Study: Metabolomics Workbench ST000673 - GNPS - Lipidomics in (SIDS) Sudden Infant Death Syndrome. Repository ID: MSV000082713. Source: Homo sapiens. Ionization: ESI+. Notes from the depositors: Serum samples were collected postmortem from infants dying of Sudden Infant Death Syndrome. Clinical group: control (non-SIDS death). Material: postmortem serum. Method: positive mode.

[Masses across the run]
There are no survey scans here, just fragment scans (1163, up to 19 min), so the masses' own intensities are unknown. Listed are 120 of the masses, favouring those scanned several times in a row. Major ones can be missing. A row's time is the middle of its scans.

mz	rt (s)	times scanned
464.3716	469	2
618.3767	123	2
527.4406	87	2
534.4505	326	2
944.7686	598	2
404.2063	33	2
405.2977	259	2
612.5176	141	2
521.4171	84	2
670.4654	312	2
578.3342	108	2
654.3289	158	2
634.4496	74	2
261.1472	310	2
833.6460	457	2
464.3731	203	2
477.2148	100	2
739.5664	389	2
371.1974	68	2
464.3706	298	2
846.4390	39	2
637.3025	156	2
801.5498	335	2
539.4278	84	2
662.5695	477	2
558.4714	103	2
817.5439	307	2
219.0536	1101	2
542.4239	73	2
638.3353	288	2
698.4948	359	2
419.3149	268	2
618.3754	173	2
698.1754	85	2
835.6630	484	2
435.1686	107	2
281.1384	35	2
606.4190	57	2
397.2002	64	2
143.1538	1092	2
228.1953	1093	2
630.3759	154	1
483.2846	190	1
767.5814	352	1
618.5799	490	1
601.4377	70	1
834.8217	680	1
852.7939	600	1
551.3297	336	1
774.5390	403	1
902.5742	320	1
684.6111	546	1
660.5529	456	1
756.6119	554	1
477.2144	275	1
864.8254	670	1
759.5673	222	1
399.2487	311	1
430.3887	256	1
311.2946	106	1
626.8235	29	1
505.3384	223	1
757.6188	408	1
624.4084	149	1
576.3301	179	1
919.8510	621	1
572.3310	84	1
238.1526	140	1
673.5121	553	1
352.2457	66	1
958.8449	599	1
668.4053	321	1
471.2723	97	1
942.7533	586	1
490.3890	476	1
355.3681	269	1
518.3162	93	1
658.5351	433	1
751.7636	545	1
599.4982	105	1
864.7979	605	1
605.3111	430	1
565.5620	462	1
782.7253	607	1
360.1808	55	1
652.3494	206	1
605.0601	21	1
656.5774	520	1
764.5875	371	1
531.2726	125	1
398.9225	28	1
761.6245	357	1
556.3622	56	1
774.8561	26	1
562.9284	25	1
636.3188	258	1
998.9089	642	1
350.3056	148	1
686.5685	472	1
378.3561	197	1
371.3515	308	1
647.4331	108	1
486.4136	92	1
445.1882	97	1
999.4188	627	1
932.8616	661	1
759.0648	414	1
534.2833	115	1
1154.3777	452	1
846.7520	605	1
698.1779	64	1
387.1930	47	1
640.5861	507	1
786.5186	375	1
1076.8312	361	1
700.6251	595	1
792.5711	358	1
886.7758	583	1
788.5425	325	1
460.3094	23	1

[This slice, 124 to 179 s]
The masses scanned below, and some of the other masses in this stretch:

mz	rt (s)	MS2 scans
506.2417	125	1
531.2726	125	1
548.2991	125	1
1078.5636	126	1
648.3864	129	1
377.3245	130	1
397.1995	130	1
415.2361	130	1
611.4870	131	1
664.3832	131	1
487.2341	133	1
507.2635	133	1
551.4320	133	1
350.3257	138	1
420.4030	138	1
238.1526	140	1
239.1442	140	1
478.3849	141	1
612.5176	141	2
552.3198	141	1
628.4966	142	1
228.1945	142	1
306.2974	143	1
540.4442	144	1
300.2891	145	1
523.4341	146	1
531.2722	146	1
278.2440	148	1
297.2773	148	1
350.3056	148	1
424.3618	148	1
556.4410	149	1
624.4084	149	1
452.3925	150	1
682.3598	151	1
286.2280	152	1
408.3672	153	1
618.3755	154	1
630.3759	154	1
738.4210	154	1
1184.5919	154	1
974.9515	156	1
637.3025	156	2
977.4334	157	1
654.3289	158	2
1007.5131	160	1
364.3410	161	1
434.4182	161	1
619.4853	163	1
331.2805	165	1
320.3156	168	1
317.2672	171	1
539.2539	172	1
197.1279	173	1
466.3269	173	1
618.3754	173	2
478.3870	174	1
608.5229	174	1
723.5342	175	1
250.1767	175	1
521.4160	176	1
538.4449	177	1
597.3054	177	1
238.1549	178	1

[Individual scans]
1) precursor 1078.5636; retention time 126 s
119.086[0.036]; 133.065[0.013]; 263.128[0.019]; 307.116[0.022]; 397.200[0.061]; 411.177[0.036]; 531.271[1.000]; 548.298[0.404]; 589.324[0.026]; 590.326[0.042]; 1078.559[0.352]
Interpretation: Best ion formula, uncertain: C66H80NO12+. Another ion of the same compound would help confirm this. Some main peaks are unassigned, so the spectrum may be mixed.

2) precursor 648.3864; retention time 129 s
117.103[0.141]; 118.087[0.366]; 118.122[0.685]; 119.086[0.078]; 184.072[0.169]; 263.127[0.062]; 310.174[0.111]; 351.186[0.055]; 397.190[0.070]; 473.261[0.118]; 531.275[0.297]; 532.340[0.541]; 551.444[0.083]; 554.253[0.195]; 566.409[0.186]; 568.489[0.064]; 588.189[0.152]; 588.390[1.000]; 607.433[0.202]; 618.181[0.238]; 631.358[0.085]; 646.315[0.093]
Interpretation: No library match. No formula scored well. By mass alone: 119.086 C9H11+, 118.122 C6H16NO+, 118.087 C5H12NO2+, 117.103 C5H13N2O+.

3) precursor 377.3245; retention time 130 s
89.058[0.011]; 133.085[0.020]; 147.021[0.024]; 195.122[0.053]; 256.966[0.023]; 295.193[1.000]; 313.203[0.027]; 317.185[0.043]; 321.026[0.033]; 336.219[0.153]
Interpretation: Ion formula C21H45O5+; adduct and structure open. Another ion of the same compound would help confirm this.

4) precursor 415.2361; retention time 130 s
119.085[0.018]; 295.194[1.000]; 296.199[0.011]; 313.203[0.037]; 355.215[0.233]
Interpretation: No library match. Ranked ion formulas (unconfirmed): C27H31N2O2+, score 0.40. Mass differences fit C2H4O2 to 355.215.

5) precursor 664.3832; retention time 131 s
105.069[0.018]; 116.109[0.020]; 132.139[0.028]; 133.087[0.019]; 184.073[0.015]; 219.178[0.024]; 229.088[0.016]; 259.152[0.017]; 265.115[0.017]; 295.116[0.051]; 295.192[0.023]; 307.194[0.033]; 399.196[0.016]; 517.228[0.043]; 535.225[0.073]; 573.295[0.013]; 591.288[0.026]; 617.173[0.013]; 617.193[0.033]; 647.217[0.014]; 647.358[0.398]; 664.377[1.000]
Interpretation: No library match. No formula scored well. Mass differences fit NH3 to 647.358. By mass alone: 132.139 C7H18NO+.

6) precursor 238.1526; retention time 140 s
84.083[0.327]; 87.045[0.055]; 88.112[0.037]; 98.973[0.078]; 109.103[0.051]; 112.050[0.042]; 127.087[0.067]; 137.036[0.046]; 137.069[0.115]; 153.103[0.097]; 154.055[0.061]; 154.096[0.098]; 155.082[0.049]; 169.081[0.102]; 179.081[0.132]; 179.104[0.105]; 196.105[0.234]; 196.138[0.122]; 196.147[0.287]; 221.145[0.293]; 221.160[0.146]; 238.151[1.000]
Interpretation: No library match. No formula scored well. By mass alone: 127.087 C6H11N2O+, 112.050 C4H6N3O+, 88.112 C5H14N+, 87.045 C4H7O2+.

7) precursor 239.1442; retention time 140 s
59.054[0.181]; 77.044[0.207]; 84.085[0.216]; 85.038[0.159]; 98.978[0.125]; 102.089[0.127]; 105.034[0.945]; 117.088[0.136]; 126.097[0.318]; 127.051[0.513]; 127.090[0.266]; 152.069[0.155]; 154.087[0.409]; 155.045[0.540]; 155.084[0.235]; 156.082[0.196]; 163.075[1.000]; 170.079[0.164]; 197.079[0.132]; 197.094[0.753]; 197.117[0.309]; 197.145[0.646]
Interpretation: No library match. No formula scored well.

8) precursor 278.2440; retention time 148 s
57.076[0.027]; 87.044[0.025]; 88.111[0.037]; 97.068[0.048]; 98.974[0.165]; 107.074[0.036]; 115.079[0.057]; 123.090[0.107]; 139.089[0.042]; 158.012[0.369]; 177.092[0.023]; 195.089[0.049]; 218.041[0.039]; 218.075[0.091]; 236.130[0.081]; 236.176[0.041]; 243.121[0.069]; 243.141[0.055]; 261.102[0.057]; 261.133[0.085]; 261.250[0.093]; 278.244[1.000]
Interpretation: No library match. No formula scored well. By mass alone: 88.111 C5H14N+.

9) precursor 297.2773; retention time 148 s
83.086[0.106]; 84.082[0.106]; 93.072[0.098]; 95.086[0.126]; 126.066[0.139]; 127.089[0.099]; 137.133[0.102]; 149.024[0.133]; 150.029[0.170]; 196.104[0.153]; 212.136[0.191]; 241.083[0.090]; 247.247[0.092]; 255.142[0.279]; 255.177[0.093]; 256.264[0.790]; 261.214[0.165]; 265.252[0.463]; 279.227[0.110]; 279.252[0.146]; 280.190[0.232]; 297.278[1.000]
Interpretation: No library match. No formula scored well. Mass differences fit CH4O to 265.252. By mass alone: 137.133 C10H17+, 95.086 C7H11+, 83.086 C6H11+.

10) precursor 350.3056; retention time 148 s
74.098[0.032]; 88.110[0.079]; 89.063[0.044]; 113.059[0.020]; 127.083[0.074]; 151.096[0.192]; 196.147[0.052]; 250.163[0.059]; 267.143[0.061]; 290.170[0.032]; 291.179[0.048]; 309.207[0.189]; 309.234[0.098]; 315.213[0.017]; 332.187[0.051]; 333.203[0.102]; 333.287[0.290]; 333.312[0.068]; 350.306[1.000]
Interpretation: Best ion formula, uncertain: C22H40NO2+. This scan alone may not settle the call.

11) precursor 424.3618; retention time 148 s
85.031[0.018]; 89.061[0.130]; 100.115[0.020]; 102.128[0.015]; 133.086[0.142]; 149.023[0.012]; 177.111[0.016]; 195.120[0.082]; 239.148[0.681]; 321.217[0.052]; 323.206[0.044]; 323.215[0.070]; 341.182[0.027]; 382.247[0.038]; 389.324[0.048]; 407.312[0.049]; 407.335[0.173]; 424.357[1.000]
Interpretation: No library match. No formula scored well. Mass differences fit NH3 to 407.335. By mass alone: 89.061 C4H9O2+.

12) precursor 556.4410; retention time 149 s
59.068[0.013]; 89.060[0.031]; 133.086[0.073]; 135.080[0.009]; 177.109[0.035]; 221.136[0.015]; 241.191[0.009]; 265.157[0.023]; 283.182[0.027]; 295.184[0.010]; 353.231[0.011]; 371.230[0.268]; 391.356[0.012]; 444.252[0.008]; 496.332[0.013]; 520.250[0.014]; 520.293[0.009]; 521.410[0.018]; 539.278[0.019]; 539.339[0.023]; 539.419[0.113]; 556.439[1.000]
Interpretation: Tentatively Octaethylene glycol monododecyl ether, CCCCCCCCCCCCOCCOCCOCCOCCOCCOCCOCCOCCO or a related isomer (C28H58O9, [M+NH4]+). Confidence 0.53. Likely class: Organooxygen compounds.
Annotated peaks: 89.060 C4H9O2+; 133.086 C6H13O3+; 371.230 C16H35O9+; 391.356 C26H47O2+; 539.419 C28H59O9+; 556.439 C28H62NO9+ precursor

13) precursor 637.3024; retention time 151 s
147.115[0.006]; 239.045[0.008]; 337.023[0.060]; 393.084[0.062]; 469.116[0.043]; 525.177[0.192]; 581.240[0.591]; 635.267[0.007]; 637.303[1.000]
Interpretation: Best ion formula, uncertain: C33H51O8P2+. Another ion of the same compound would help confirm this. Confidence 0.76.
Annotated peaks: 393.084 C15H23O8P2+; 469.116 C21H27O8P2+; 525.177 C25H35O8P2+; 581.240 C29H43O8P2+; 637.303 C33H51O8P2+ precursor

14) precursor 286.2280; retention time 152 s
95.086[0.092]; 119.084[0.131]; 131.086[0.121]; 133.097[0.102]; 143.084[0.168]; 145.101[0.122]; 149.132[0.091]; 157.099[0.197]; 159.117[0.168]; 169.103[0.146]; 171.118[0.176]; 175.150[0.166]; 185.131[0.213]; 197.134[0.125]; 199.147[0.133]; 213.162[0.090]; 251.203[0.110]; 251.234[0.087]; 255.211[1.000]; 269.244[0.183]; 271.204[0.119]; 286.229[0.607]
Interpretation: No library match. No formula scored well. By mass alone: 171.118 C13H15+, 159.117 C12H15+, 149.132 C11H17+, 145.101 C11H13+, 131.086 C10H11+, 95.086 C7H11+.

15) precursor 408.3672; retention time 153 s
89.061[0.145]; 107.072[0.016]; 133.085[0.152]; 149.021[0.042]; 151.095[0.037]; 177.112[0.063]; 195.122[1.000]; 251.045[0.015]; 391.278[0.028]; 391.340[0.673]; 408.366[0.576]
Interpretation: Tentatively 2-[2-[2-(2-tetradecoxyethoxy)ethoxy]ethoxy]ethanol, CCCCCCCCCCCCCCOCCOCCOCCOCCO or a related isomer (C22H46O5, [M+NH4]+). Confidence 0.51. Likely class: Organooxygen compounds.
Annotated peaks: 195.122 C8H19O5+; 391.340 C22H47O5+; 408.366 C22H50NO5+ precursor

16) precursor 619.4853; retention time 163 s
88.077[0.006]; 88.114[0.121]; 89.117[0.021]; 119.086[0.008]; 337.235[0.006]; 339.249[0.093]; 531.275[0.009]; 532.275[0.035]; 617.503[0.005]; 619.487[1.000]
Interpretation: Best ion formula, uncertain: C36H68NaO6+. This scan alone may not settle the call.

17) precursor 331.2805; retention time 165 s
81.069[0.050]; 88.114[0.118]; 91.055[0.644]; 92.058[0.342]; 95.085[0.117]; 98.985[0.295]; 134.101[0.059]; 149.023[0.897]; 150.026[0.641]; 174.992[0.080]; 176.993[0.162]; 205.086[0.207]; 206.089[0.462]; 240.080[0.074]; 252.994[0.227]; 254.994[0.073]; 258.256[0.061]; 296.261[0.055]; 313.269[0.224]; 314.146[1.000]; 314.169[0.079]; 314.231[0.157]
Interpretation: Ion C19H39O4+, likely [M+H]+ of C19H38O4; structure open.

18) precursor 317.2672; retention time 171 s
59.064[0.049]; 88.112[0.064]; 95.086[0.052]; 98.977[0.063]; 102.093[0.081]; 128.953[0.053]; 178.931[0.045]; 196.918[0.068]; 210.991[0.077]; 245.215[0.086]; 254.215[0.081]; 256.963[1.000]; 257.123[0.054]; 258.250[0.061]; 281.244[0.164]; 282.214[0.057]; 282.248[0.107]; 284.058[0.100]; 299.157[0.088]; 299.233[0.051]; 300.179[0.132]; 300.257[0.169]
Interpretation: Best ion formula, uncertain: C18H37O4+. This scan alone may not settle the call.

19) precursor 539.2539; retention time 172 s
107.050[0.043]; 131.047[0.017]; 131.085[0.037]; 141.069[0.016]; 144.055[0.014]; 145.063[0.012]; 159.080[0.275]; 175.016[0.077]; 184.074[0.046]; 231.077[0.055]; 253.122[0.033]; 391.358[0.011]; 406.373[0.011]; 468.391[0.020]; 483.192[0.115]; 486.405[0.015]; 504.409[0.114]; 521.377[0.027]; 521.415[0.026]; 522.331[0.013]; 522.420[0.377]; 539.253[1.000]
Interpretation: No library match. No formula scored well. Mass differences fit C4H8 to 483.192. By mass alone: 107.050 C7H7O+.

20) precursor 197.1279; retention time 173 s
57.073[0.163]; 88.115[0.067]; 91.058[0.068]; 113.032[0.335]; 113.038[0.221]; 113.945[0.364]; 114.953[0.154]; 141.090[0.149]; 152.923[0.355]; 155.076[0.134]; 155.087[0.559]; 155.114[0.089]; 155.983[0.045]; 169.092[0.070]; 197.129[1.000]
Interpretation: Best ion formula, uncertain: C10H17N2O2+. This scan alone may not settle the call.

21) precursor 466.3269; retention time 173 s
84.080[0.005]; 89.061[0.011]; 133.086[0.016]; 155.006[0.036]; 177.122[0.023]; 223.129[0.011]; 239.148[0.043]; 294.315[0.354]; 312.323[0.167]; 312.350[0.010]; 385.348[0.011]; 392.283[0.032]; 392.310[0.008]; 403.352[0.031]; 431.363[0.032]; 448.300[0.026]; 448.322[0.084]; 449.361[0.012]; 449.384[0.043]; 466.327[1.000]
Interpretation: Probably LPE O-18:1, C23H48NO6P, as [M+H]+. This scan alone may not settle the call. Confidence 0.79.
Annotated peaks: 294.315 C20H40N+; 448.322 C23H47NO5P+; 466.327 C23H49NO6P+ precursor

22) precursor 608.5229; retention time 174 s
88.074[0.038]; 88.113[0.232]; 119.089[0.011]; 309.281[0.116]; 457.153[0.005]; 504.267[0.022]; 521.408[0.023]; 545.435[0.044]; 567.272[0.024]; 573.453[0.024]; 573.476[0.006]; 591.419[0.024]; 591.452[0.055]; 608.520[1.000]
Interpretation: Best ion formula, uncertain: C37H70NO5+. Confidence 0.69.
Annotated peaks: 88.113 C5H14N+; 309.281 C20H37O2+; 608.520 C37H70NO5+ precursor

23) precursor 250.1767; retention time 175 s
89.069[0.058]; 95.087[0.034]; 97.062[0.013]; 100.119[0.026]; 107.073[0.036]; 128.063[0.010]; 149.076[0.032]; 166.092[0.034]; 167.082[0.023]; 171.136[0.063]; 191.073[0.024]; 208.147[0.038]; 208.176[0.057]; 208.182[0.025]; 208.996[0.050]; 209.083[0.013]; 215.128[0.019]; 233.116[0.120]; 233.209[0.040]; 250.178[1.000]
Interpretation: Ion formula C13H25NNaO2+; adduct and structure open. Another ion of the same compound would help confirm this.

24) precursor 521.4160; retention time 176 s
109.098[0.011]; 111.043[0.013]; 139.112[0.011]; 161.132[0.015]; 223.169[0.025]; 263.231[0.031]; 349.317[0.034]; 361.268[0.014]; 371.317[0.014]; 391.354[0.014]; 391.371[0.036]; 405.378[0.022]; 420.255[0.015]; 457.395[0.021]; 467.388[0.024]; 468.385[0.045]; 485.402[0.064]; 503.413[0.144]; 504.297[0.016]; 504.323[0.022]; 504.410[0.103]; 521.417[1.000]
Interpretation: Best ion formula, uncertain: C32H57O5+. This scan alone may not settle the call.

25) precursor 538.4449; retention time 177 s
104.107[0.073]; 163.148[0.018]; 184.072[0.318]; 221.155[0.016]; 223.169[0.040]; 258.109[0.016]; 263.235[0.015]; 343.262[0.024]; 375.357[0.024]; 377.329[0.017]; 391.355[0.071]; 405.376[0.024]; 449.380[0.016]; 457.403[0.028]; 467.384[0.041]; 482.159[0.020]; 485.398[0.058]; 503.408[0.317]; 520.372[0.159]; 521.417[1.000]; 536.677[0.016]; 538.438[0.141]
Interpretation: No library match. No formula scored well. Mass differences fit NH3 to 521.417, H2O + NH3 to 503.408. By mass alone: 104.107 C5H14NO+.

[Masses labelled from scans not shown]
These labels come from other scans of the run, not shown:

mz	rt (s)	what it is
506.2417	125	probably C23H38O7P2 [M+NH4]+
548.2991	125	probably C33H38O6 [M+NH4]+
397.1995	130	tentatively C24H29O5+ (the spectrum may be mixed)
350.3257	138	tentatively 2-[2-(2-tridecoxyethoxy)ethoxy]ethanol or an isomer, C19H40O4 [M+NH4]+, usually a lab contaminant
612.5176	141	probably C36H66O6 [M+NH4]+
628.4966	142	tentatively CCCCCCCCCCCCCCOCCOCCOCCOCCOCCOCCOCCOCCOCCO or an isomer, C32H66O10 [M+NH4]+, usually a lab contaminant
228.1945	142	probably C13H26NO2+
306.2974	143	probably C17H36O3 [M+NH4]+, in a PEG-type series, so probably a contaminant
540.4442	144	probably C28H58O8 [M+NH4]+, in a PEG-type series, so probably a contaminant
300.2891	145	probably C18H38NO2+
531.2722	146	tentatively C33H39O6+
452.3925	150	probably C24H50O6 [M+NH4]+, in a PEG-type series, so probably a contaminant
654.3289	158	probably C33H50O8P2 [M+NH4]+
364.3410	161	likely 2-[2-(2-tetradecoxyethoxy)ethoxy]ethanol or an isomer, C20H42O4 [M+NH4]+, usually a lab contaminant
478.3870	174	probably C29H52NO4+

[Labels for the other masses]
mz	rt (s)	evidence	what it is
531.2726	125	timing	probably [M+H]+ of the molecule that gives 548.2991 (C33H38O6)
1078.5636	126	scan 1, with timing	probably [2M+NH4]+ of the molecule that gives 548.2991 (C33H38O6)
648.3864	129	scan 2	unknown
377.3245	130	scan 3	probably C21H45O5+
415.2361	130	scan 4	unknown
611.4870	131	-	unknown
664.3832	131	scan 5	unknown
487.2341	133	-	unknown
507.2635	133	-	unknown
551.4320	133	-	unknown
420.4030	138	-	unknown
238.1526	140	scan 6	unknown
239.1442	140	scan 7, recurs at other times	unknown (perhaps background, or a peak's tail)
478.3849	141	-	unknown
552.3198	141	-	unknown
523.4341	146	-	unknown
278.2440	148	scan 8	unknown
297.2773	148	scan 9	unknown
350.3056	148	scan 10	tentatively C22H40NO2+
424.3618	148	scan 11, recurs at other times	unknown (perhaps background, or a peak's tail)
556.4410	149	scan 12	tentatively Octaethylene glycol monododecyl ether or an isomer, C28H58O9 [M+NH4]+, usually a lab contaminant
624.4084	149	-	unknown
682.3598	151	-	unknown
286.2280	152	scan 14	unknown
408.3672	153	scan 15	tentatively 2-[2-[2-(2-tetradecoxyethoxy)ethoxy]ethoxy]ethanol or an isomer, C22H46O5 [M+NH4]+, usually a lab contaminant
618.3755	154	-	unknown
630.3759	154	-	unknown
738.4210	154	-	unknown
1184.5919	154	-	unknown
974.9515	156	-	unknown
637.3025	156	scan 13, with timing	probably [M+H]+ of the molecule that gives 654.3289 (C33H50O8P2)
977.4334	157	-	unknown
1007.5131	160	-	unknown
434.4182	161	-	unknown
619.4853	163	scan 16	tentatively C36H68NaO6+
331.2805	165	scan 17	probably C19H38O4 [M+H]+
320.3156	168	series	probably an ethoxylated polymer, in a series with steps of C2H4O
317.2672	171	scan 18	tentatively C18H37O4+
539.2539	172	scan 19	unknown
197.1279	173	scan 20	tentatively C10H17N2O2+
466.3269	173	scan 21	likely LPE O-18:1, C23H48NO6P [M+H]+
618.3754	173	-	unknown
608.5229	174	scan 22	tentatively C37H70NO5+
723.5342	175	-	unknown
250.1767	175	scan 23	probably C13H25NNaO2+
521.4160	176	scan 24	tentatively C32H57O5+
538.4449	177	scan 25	unknown
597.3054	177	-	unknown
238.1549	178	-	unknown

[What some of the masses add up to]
- At 125 s, 3 masses probably come from one molecule, C33H38O6: 548.2991 [M+NH4]+, 531.2726 [M+H]+ and 1078.5636 [2M+NH4]+.
- At 158 s, 2 masses probably come from one molecule, C33H50O8P2: 654.3289 [M+NH4]+ and 637.3025 [M+H]+.